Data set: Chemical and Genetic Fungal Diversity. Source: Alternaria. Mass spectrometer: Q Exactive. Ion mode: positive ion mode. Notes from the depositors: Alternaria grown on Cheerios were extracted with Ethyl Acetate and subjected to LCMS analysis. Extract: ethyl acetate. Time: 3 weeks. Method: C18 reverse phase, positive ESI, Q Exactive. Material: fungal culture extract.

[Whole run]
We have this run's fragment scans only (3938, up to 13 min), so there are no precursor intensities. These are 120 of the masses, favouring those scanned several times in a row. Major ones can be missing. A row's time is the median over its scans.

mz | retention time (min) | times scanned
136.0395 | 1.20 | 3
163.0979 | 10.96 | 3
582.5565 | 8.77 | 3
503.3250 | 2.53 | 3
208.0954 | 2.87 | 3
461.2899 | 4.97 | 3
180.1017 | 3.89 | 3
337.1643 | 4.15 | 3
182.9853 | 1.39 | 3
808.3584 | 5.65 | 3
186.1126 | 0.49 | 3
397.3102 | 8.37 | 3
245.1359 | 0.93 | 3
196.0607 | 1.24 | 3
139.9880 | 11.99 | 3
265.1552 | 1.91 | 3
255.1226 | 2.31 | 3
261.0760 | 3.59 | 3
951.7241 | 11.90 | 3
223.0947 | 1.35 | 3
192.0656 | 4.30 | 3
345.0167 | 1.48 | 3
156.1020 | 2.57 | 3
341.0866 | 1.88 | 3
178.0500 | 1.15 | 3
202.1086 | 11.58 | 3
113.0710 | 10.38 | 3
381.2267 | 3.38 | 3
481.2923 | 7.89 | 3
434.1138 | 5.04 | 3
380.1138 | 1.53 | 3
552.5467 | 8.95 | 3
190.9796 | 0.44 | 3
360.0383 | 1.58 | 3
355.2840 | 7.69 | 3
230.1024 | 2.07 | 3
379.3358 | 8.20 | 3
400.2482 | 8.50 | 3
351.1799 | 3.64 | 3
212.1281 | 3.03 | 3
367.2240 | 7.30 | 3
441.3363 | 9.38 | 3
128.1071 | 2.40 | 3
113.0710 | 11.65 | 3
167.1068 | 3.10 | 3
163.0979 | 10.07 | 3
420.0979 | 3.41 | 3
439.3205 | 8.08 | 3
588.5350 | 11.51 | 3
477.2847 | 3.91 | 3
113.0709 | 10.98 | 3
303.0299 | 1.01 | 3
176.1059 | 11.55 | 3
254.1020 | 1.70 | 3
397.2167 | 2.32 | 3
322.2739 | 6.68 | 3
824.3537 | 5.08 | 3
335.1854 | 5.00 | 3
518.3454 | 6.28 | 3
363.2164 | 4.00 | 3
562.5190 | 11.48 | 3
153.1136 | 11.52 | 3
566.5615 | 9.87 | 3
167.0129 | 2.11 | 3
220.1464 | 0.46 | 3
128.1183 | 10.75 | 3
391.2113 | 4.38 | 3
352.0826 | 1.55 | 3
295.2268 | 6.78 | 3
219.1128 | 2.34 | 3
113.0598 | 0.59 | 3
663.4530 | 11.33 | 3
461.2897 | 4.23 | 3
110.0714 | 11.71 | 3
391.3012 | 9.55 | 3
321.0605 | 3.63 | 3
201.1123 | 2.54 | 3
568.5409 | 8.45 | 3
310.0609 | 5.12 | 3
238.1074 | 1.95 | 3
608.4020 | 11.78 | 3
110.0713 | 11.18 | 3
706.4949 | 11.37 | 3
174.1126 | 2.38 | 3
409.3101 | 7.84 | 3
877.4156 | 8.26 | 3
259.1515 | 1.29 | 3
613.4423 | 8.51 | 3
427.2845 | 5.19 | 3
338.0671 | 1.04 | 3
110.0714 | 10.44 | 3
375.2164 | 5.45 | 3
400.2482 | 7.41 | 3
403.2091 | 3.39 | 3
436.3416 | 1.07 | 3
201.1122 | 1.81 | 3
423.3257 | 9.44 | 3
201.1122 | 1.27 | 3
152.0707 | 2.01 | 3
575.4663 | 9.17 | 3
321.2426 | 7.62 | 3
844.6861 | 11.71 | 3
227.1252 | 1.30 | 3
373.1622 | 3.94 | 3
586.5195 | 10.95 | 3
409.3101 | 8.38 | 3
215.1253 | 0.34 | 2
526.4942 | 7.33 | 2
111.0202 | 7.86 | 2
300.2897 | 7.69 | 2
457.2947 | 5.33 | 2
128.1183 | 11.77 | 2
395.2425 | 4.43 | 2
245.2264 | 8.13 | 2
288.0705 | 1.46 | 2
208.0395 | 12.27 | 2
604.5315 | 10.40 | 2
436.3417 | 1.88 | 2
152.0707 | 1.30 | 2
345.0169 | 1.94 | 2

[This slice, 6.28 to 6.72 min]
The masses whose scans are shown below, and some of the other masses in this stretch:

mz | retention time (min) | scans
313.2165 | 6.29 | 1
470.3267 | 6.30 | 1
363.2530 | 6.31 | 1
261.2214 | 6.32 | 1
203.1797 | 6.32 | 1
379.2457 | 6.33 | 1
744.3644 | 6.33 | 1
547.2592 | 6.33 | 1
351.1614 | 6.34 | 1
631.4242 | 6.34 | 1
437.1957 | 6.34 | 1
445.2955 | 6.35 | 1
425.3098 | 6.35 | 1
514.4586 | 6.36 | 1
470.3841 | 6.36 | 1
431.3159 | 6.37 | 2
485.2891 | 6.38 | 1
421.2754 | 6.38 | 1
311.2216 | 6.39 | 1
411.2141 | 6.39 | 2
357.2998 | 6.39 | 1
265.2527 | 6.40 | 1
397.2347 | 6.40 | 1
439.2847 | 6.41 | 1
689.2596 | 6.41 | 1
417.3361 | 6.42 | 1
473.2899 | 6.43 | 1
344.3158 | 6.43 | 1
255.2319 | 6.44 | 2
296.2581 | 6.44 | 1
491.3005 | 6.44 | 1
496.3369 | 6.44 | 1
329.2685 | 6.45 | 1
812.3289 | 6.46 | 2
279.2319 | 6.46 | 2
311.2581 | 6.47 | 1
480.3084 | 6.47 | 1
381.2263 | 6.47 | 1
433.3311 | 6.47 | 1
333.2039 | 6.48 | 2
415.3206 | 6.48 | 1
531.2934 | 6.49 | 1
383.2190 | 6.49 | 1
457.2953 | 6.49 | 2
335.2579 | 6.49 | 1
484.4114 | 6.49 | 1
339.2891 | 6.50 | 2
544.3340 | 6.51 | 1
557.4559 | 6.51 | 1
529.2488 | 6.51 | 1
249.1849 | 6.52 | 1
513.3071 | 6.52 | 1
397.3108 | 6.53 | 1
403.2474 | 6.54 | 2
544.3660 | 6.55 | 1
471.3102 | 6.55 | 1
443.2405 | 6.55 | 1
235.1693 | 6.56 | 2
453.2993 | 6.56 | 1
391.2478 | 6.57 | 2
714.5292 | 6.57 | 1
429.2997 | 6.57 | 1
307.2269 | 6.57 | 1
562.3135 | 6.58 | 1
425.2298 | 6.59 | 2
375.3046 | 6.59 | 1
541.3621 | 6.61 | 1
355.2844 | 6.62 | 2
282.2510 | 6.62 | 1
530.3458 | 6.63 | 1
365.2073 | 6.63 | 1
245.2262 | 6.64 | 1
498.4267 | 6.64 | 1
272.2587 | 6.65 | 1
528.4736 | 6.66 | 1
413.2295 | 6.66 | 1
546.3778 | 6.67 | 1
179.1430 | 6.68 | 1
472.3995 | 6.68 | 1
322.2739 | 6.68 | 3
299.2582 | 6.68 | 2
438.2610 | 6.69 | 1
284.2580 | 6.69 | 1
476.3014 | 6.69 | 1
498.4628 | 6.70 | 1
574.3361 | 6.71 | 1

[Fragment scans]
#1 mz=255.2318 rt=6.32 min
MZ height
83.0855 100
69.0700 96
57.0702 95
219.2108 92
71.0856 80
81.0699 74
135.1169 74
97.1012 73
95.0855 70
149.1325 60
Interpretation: The ion is C16H31O2+. Class: Fatty Acyls.
Peaks: 57.0702 C4H9+; 69.0700 C5H9+; 71.0856 C5H11+; 81.0699 C6H9+; 83.0855 C6H11+; 95.0855 C7H11+; 97.1012 C7H13+; 135.1169 C10H15+; 219.2108 C16H27+ (loss of 2 H2O)

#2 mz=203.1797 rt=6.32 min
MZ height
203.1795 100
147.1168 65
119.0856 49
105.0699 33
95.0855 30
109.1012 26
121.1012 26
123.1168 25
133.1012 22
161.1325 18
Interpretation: The ion is C15H23+.
Peaks: 95.0855 C7H11+; 105.0699 C8H9+ (loss of C7H14); 109.1012 C8H13+ (loss of C7H10); 119.0856 C9H11+ (loss of C6H12); 123.1168 C9H15+ (loss of C6H8); 133.1012 C10H13+ (loss of C5H10); 147.1168 C11H15+ (loss of C4H8); 161.1325 C12H17+ (loss of C3H6); 203.1795 C15H23+ (precursor)

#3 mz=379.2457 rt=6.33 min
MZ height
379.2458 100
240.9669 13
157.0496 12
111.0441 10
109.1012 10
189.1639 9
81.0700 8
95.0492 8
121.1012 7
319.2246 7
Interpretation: C20H36NaO5+; most likely C20H36O5 as [M+Na]+. No structure assigned. A better scan would help confirm this.
Peaks: 81.0700 C6H9+; 95.0492 C6H7O+; 109.1012 C8H13+; 111.0441 C6H7O2+; 157.0496 C7H9O4+; 189.1639 C14H21+; 319.2246 C18H32NaO3+ (loss of C2H4O2); 379.2458 C20H36NaO5+ (precursor)

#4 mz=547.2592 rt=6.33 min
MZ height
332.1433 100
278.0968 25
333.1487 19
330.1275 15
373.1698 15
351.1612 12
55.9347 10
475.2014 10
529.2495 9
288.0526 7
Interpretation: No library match. Candidate ion formulas, none certain: C35H35N2O4+ 0.64. Top candidate: [M+H]+ of C35H34N2O4. If C35H35N2O4+: assigned product ions: 529.2495 C35H33N2O3+, 475.2014 C31H27N2O3+, 373.1698 C27H21N2+, 332.1433 C25H18N+, 330.1275 C25H16N+, 278.0968 C21H12N+.

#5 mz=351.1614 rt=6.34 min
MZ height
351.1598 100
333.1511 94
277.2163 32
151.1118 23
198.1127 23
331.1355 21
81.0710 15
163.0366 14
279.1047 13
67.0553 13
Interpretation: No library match. Formula: undetermined. Mass differences fit H2O to 333.1511. By mass alone: 151.1118 C10H15O+.

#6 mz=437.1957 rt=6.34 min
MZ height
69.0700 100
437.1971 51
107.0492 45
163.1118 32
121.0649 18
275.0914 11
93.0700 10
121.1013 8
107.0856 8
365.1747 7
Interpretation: Best ion formula, uncertain: C26H29O6+.
Peaks: 69.0700 C5H9+; 93.0700 C7H9+; 107.0492 C7H7O+; 107.0856 C8H11+; 121.0649 C8H9O+; 163.1118 C11H15O+; 275.0914 C15H15O5+; 365.1747 C23H25O4+ (loss of C3H4O2); 437.1971 C26H29O6+ (precursor)

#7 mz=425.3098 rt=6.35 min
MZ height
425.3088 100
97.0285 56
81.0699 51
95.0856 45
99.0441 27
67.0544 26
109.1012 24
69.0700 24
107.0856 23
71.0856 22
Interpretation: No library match. Candidate ion formulas, none certain: C21H45O8+ 0.83. Top candidate: [M+H]+ of C21H44O8. If C21H45O8+: assigned product ions: 109.1012 C8H13+, 107.0856 C8H11+, 99.0441 C5H7O2+, 97.0285 C5H5O2+, 95.0856 C7H11+, 81.0699 C6H9+, 71.0856 C5H11+, 69.0700 C5H9+, 67.0544 C5H7+.

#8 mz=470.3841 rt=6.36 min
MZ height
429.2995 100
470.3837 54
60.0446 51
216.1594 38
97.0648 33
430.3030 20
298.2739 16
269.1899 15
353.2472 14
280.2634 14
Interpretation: Best ion formula, uncertain: C27H52NO5+. A better scan would help confirm this.
Peaks: 60.0446 C2H6NO+; 97.0648 C6H9O+; 216.1594 C11H22NO3+; 280.2634 C18H34NO+; 298.2739 C18H36NO2+; 470.3837 C27H52NO5+ (precursor)

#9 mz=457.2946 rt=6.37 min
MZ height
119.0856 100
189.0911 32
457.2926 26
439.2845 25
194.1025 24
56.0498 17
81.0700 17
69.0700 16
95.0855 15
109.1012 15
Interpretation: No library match. Formula: undetermined. Mass differences fit H2O to 439.2845. By mass alone: 119.0856 C9H11+, 109.1012 C8H13+, 95.0855 C7H11+, 81.0700 C6H9+, 69.0700 C5H9+, 56.0498 C3H6N+.

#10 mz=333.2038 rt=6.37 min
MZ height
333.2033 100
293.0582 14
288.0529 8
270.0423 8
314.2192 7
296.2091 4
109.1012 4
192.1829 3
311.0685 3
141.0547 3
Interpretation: Best ion formula, uncertain: C18H30NaO4+. A better scan would help confirm this.

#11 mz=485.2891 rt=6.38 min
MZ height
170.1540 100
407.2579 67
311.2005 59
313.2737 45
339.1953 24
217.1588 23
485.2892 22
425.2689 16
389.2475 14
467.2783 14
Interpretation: Best ion formula, uncertain: C22H46O9P+. A better scan would help confirm this.

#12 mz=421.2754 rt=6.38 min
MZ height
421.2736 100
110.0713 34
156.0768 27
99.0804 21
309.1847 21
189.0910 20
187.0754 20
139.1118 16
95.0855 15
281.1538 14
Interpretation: The ion is C28H37O3+. A better scan would help confirm this.
Peaks: 95.0855 C7H11+; 99.0804 C6H11O+; 139.1118 C9H15O+; 187.0754 C12H11O2+; 189.0910 C12H13O2+; 281.1538 C19H21O2+; 309.1847 C21H25O2+; 421.2736 C28H37O3+ (precursor)

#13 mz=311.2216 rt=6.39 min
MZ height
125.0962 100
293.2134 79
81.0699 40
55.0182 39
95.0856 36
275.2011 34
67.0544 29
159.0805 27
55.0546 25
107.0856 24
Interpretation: The ion is C18H31O4+.
Peaks: 55.0182 C3H3O+; 55.0546 C4H7+; 67.0544 C5H7+; 81.0699 C6H9+; 95.0856 C7H11+; 107.0856 C8H11+; 125.0962 C8H13O+; 159.0805 C11H11O+; 275.2011 C18H27O2+ (loss of 2 H2O)

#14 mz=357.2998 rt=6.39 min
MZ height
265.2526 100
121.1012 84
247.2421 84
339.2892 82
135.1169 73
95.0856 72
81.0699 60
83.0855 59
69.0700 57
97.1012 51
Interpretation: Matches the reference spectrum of MG 18:1: C21H40O4, ion [M+H]+.
Peaks: 69.0700 C5H9+; 81.0699 C6H9+; 83.0855 C6H11+; 95.0856 C7H11+; 97.1012 C7H13+; 135.1169 C10H15+; 247.2421 C18H31+; 265.2526 C18H33O+ (loss of C3H8O3); 339.2892 C21H39O3+ (loss of H2O)

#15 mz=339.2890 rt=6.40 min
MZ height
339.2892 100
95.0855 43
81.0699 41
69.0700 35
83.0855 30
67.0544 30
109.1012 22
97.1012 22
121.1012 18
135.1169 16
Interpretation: The ion is C21H39O3+.
Peaks: 67.0544 C5H7+; 69.0700 C5H9+; 81.0699 C6H9+; 83.0855 C6H11+; 95.0855 C7H11+; 97.1012 C7H13+; 109.1012 C8H13+; 135.1169 C10H15+; 339.2892 C21H39O3+ (precursor)

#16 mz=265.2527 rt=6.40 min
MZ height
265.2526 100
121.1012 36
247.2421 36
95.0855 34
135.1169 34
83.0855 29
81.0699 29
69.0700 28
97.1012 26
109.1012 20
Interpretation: The ion is C18H33O+. Class: Fatty Acyls.
Peaks: 69.0700 C5H9+; 81.0699 C6H9+; 83.0855 C6H11+; 95.0855 C7H11+; 97.1012 C7H13+; 109.1012 C8H13+; 135.1169 C10H15+; 247.2421 C18H31+ (loss of H2O); 265.2526 C18H33O+ (precursor)

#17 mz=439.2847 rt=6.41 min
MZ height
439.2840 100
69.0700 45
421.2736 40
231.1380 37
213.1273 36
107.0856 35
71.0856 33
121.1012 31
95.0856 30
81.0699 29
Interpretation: The ion is C28H39O4+.
Peaks: 69.0700 C5H9+; 71.0856 C5H11+; 81.0699 C6H9+; 95.0856 C7H11+; 107.0856 C8H11+; 213.1273 C15H17O+; 231.1380 C15H19O2+; 421.2736 C28H37O3+ (loss of H2O); 439.2840 C28H39O4+ (precursor)

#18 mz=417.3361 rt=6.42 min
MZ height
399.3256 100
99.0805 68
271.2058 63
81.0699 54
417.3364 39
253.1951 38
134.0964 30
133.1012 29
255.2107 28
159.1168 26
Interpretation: The ion is C27H45O3+. Class: Steroids and steroid derivatives.
Peaks: 81.0699 C6H9+; 99.0805 C6H11O+; 133.1012 C10H13+; 159.1168 C12H15+; 255.2107 C19H27+; 271.2058 C19H27O+; 399.3256 C27H43O2+ (loss of H2O); 417.3364 C27H45O3+ (precursor)

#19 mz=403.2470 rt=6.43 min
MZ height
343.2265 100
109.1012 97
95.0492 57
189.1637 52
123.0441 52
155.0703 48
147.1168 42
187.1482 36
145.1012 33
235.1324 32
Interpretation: C24H35O5+; most likely C24H34O5 as [M+H]+. No structure assigned.
Peaks: 95.0492 C6H7O+; 109.1012 C8H13+; 123.0441 C7H7O2+; 145.1012 C11H13+; 147.1168 C11H15+; 155.0703 C8H11O3+; 187.1482 C14H19+; 189.1637 C14H21+; 235.1324 C14H19O3+; 343.2265 C22H31O3+ (loss of C2H4O2)

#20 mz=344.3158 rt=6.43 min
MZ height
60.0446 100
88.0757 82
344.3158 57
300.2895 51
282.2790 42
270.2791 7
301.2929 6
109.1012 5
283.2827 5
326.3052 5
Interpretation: C20H42NO3+; most likely C20H41NO3 as [M+H]+. No structure assigned.
Peaks: 60.0446 C2H6NO+; 88.0757 C4H10NO+; 109.1012 C8H13+; 270.2791 C17H36NO+ (loss of C3H6O2); 282.2790 C18H36NO+ (loss of C2H6O2); 300.2895 C18H38NO2+ (loss of C2H4O); 326.3052 C20H40NO2+ (loss of H2O); 344.3158 C20H42NO3+ (precursor)
Possible structures for C20H41NO3 [M+H]+ (probability): 4-(hydroxymethyl)-2-methyl-6-tetradecyl-1,3-oxazinan-5-ol, CCCCCCCCCCCCCCC1OC(C)NC(CO)C1O, p=0.39; none of these, p=0.61

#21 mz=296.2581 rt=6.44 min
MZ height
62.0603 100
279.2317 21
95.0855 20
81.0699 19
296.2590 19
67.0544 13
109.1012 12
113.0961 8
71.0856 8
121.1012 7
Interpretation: NAE 16:2, C18H33NO2, [M+H]+; N-acylethanolamine by its class-specific fragments.
Peaks: 62.0603 C2H8NO+; 67.0544 C5H7+; 71.0856 C5H11+; 81.0699 C6H9+; 95.0855 C7H11+; 109.1012 C8H13+; 113.0961 C7H13O+; 279.2317 C18H31O2+ (loss of NH3); 296.2590 C18H34NO2+ (precursor)

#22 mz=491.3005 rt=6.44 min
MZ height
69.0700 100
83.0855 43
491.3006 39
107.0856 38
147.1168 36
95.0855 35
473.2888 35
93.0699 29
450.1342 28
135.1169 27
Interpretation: The ion is C28H43O7+.
Peaks: 69.0700 C5H9+; 83.0855 C6H11+; 93.0699 C7H9+; 95.0855 C7H11+; 107.0856 C8H11+; 135.1169 C10H15+; 147.1168 C11H15+; 473.2888 C28H41O6+ (loss of H2O); 491.3006 C28H43O7+ (precursor)

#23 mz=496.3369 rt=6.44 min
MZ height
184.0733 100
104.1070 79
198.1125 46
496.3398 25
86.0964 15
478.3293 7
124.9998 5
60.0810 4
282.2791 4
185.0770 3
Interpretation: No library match. Formula: undetermined. By mass alone: 104.1070 C5H14NO+, 86.0964 C5H12N+. Possible markers: 104.1070 (choline).

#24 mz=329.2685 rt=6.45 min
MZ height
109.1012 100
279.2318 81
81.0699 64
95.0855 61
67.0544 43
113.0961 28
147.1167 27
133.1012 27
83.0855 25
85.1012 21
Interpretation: A weak lead: FA 19:1;O2, C19H36O4, [M+H]+.
Peaks: 67.0544 C5H7+; 81.0699 C6H9+; 83.0855 C6H11+; 85.1012 C6H13+; 95.0855 C7H11+; 109.1012 C8H13+; 113.0961 C7H13O+; 133.1012 C10H13+; 147.1167 C11H15+; 279.2318 C18H31O2+

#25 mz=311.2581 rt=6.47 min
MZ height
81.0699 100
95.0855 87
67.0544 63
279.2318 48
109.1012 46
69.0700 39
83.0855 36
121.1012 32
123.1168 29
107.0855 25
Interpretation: Comes out with scan 24, and the two masses fit one molecule, C19H36O4, as [M+H]+ there and [M+H-H2O]+ here. The ion is then C19H35O3+.
Peaks: 67.0544 C5H7+; 69.0700 C5H9+; 81.0699 C6H9+; 83.0855 C6H11+; 95.0855 C7H11+; 107.0855 C8H11+; 109.1012 C8H13+; 123.1168 C9H15+; 279.2318 C18H31O2+ (loss of CH4O)

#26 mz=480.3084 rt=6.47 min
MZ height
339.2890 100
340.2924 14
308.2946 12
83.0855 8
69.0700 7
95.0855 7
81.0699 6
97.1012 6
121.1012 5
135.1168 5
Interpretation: Level 3: LPE 18:1 | C23H46NO7P | [M+H]+.
Peaks: 69.0700 C5H9+; 81.0699 C6H9+; 83.0855 C6H11+; 95.0855 C7H11+; 97.1012 C7H13+; 135.1168 C10H15+; 308.2946 C20H38NO+; 339.2890 C21H39O3+

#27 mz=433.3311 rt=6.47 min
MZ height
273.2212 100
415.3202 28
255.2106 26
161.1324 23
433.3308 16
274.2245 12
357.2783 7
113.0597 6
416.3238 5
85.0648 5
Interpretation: C27H45O4+; most likely C27H44O4 as [M+H]+. No structure assigned.
Peaks: 85.0648 C5H9O+; 113.0597 C6H9O2+; 161.1324 C12H17+; 255.2106 C19H27+; 273.2212 C19H29O+; 357.2783 C24H37O2+ (loss of C3H8O2); 415.3202 C27H43O3+ (loss of H2O); 433.3308 C27H45O4+ (precursor)

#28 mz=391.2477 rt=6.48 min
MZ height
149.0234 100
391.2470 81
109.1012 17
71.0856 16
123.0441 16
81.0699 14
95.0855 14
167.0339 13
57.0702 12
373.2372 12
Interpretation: C23H35O5+; most likely C23H34O5 as [M+H]+. No structure assigned.
Peaks: 57.0702 C4H9+; 71.0856 C5H11+; 81.0699 C6H9+; 95.0855 C7H11+; 109.1012 C8H13+; 123.0441 C7H7O2+; 149.0234 C8H5O3+; 167.0339 C8H7O4+; 373.2372 C23H33O4+ (loss of H2O); 391.2470 C23H35O5+ (precursor)

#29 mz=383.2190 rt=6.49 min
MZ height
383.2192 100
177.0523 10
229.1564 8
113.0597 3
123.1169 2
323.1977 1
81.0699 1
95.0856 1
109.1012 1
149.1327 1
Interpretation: C22H32NaO4+; most likely C22H32O4 as [M+Na]+. No structure assigned.
Peaks: 81.0699 C6H9+; 95.0856 C7H11+; 109.1012 C8H13+; 113.0597 C6H9O2+; 123.1169 C9H15+; 149.1327 C11H17+; 177.0523 C8H10NaO3+; 229.1564 C14H22NaO+; 323.1977 C20H28NaO2+ (loss of C2H4O2); 383.2192 C22H32NaO4+ (precursor)

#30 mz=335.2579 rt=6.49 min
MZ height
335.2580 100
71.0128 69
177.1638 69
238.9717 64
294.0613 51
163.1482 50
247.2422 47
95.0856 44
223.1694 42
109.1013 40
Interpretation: The ion is C21H35O3+.
Peaks: 71.0128 C3H3O2+; 95.0856 C7H11+; 109.1013 C8H13+; 163.1482 C12H19+; 177.1638 C13H21+; 223.1694 C14H23O2+; 247.2422 C18H31+ (loss of C3H4O3); 335.2580 C21H35O3+ (precursor)

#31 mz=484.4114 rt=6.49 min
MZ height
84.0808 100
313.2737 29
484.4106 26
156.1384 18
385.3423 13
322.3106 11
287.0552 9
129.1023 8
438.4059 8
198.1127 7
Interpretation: C27H54N3O4+; most likely C27H53N3O4 as [M+H]+. No structure assigned.
Peaks: 84.0808 C5H10N+; 129.1023 C6H13N2O+; 156.1384 C9H18NO+; 198.1127 C10H16NO3+; 313.2737 C19H37O3+; 322.3106 C21H40NO+; 385.3423 C22H45N2O3+ (loss of C5H9NO); 438.4059 C26H52N3O2+ (loss of CH2O2); 484.4106 C27H54N3O4+ (precursor)

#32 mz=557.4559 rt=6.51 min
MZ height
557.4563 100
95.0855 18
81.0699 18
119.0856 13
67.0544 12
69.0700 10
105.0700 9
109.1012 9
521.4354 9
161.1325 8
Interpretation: Formula only (level 4): ion C36H61O4+; adduct uncertain.
Peaks: 67.0544 C5H7+; 69.0700 C5H9+; 81.0699 C6H9+; 95.0855 C7H11+; 105.0700 C8H9+; 109.1012 C8H13+; 119.0856 C9H11+; 161.1325 C12H17+; 521.4354 C36H57O2+ (loss of 2 H2O); 557.4563 C36H61O4+ (precursor)

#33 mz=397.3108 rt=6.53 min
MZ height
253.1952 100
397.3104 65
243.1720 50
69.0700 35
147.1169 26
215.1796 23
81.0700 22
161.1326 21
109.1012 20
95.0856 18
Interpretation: The ion is C27H41O2+.
Peaks: 69.0700 C5H9+; 81.0700 C6H9+; 95.0856 C7H11+; 109.1012 C8H13+; 147.1169 C11H15+; 161.1326 C12H17+; 215.1796 C16H23+; 253.1952 C19H25+; 397.3104 C27H41O2+ (precursor)
Possible structures (probability): diosgenin, CC1CCC2(OC1)OC1CC3C4CC=C5CC(O)CCC5(C)C4CCC3(C)C1C2C as [M+H-H2O]+, p=0.08; CC1CCC2(OC1)OC1CC3C4CC=C5CC=CCC5(C)C4CCC3(C)C1C2C as [M+H]+ (in silico), p=0.03; Pseudodiosgenin, CC1=C(CCC(C)CO)OC2CC3C4CC=C5CC(O)CCC5(C)C4CCC3(C)C12 as [M+H-H2O]+, p=0.03; none of these, p=0.86

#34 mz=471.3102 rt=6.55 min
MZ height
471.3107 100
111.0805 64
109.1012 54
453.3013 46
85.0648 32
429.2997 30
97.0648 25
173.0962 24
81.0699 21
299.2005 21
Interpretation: The ion is C29H43O5+.
Peaks: 81.0699 C6H9+; 85.0648 C5H9O+; 97.0648 C6H9O+; 109.1012 C8H13+; 111.0805 C7H11O+; 173.0962 C12H13O+; 299.2005 C20H27O2+; 429.2997 C27H41O4+ (loss of C2H2O); 453.3013 C29H41O4+ (loss of H2O); 471.3107 C29H43O5+ (precursor)

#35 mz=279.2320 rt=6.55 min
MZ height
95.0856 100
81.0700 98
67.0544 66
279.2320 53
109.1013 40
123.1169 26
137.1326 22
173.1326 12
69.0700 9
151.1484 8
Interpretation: The ion is C18H31O2+.
Peaks: 67.0544 C5H7+; 69.0700 C5H9+; 81.0700 C6H9+; 95.0856 C7H11+; 109.1013 C8H13+; 123.1169 C9H15+; 137.1326 C10H17+; 151.1484 C11H19+; 279.2320 C18H31O2+ (precursor)

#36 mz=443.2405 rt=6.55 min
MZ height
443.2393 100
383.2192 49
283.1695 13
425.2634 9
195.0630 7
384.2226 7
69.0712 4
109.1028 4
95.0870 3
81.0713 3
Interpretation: C24H36NaO6+; most likely C24H36O6 as [M+Na]+. No structure assigned.
Peaks: 195.0630 C8H12NaO4+; 283.1695 C19H23O2+; 383.2192 C22H32NaO4+ (loss of C2H4O2); 443.2393 C24H36NaO6+ (precursor)

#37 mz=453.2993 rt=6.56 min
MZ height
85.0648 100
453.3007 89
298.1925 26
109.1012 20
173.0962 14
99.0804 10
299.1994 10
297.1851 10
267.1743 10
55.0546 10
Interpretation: Best ion formula, uncertain: C29H41O4+.
Peaks: 55.0546 C4H7+; 85.0648 C5H9O+; 99.0804 C6H11O+; 109.1012 C8H13+; 173.0962 C12H13O+; 267.1743 C19H23O+; 297.1851 C20H25O2+; 298.1925 C20H26O2+•; 453.3007 C29H41O4+ (precursor)

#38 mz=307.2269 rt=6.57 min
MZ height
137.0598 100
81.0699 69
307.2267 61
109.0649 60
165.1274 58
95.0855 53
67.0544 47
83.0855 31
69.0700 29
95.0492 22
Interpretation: The ion is C19H31O3+.
Peaks: 67.0544 C5H7+; 69.0700 C5H9+; 81.0699 C6H9+; 83.0855 C6H11+; 95.0492 C6H7O+; 95.0855 C7H11+; 109.0649 C7H9O+; 137.0598 C8H9O2+; 165.1274 C11H17O+; 307.2267 C19H31O3+ (precursor)

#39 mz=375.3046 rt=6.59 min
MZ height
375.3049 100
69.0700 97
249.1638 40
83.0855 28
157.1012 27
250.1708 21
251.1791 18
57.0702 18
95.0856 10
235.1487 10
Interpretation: The ion is C28H39+.
Peaks: 57.0702 C4H9+; 69.0700 C5H9+; 83.0855 C6H11+; 95.0856 C7H11+; 157.1012 C12H13+; 235.1487 C18H19+; 249.1638 C19H21+; 250.1708 C19H22+•; 251.1791 C19H23+; 375.3049 C28H39+ (precursor)

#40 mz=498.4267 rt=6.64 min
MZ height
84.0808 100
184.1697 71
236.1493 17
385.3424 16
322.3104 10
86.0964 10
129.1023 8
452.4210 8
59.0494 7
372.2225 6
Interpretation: Best ion formula, uncertain: C28H56N3O4+.
Peaks: 59.0494 C3H7O+; 84.0808 C5H10N+; 86.0964 C5H12N+; 129.1023 C6H13N2O+; 184.1697 C11H22NO+; 322.3104 C21H40NO+; 385.3424 C22H45N2O3+; 452.4210 C27H54N3O2+ (loss of CH2O2)

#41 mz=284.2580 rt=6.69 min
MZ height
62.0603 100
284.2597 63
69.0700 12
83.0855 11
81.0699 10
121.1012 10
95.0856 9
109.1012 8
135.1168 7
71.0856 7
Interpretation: Level 3: NAE 15:1 | C17H33NO2 | [M+H]+.
Peaks: 62.0603 C2H8NO+; 69.0700 C5H9+; 71.0856 C5H11+; 81.0699 C6H9+; 83.0855 C6H11+; 95.0856 C7H11+; 109.1012 C8H13+; 135.1168 C10H15+; 284.2597 C17H34NO2+ (precursor)

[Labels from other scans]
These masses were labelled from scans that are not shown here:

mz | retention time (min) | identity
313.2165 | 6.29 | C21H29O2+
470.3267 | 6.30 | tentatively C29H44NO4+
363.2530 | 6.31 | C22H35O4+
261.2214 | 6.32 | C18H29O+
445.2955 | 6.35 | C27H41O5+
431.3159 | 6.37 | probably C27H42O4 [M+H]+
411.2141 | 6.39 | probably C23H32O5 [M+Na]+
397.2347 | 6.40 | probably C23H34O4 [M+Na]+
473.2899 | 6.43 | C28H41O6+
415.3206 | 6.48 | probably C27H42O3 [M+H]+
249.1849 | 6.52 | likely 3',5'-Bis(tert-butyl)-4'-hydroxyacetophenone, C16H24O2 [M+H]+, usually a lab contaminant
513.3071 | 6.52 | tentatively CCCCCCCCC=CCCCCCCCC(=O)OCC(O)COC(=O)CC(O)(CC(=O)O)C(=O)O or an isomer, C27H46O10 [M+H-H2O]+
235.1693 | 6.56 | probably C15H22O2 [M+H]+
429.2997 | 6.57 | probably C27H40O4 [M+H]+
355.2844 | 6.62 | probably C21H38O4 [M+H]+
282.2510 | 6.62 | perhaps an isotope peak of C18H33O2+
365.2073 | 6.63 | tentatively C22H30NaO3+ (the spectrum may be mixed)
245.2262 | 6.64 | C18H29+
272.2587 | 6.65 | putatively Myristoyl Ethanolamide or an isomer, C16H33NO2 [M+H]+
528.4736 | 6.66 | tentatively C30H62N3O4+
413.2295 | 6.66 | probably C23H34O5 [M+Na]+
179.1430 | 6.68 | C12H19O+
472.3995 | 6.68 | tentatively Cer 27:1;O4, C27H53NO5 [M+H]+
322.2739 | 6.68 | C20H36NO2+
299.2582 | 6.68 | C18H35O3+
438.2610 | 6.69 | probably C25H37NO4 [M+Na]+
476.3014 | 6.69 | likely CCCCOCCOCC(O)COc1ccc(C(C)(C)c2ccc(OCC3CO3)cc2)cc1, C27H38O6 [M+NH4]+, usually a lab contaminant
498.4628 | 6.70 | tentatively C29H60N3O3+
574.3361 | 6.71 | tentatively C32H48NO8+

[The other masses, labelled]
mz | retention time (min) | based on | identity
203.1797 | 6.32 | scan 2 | C15H23+
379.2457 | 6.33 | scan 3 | probably C20H36O5 [M+Na]+
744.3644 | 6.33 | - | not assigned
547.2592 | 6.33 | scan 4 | not assigned
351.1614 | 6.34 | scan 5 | not assigned
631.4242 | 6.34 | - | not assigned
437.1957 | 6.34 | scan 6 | tentatively C26H29O6+
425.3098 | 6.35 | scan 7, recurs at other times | not assigned (perhaps background, or a peak's tail)
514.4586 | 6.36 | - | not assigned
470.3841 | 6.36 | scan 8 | tentatively C27H52NO5+
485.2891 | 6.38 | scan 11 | tentatively C22H46O9P+
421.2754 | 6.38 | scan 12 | probably C28H37O3+
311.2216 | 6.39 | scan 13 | C18H31O4+
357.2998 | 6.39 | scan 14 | putatively MG 18:1, C21H40O4 [M+H]+
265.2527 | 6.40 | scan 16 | C18H33O+
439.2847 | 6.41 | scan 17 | C28H39O4+
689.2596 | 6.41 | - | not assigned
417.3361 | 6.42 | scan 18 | C27H45O3+
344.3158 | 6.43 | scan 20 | probably C20H41NO3 [M+H]+
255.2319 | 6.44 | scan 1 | C16H31O2+
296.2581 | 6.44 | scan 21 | NAE 16:2, C18H33NO2 [M+H]+
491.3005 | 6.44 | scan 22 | C28H43O7+
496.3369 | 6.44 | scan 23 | not assigned
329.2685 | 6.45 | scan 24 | tentatively FA 19:1;O2, C19H36O4 [M+H]+
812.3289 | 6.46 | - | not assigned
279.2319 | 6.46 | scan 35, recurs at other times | C18H31O2+ (perhaps background, or a peak's tail)
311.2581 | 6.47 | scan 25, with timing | probably [M+H-H2O]+ of the molecule that gives 329.2685 (tentatively FA 19:1;O2)
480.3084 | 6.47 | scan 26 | LPE 18:1, C23H46NO7P [M+H]+
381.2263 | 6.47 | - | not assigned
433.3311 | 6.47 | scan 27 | probably C27H44O4 [M+H]+
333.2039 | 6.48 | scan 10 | tentatively C18H30NaO4+
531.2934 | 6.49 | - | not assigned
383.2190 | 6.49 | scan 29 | probably C22H32O4 [M+Na]+
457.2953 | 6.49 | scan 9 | not assigned
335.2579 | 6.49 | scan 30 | C21H35O3+
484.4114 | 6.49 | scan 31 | probably C27H53N3O4 [M+H]+
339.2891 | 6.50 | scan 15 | C21H39O3+
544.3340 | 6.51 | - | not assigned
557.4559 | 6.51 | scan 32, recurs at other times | C36H61O4+ (perhaps background, or a peak's tail)
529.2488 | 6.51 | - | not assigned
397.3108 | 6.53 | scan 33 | C27H41O2+
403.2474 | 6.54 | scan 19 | probably C24H34O5 [M+H]+
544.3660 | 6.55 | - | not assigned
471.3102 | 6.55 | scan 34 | C29H43O5+
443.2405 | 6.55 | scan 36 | probably C24H36O6 [M+Na]+
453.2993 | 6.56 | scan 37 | tentatively C29H41O4+
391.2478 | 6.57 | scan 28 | probably C23H34O5 [M+H]+
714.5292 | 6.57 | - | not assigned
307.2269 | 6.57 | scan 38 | C19H31O3+
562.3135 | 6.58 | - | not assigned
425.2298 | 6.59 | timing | probably [M+Na]+ of the molecule that gives 403.2474 (C24H34O5)
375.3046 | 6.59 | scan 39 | C28H39+
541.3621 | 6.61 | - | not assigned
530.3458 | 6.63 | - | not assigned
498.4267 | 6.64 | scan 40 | tentatively C28H56N3O4+
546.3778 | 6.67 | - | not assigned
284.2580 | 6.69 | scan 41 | NAE 15:1, C17H33NO2 [M+H]+

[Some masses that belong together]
- At 6.45 min, 2 masses probably come from one molecule, tentatively FA 19:1;O2 (C19H36O4): 329.2685 [M+H]+ and 311.2581 [M+H-H2O]+.
- At 6.54 min, 2 masses probably come from one molecule, C24H34O5: 403.2474 [M+H]+ and 425.2298 [M+Na]+.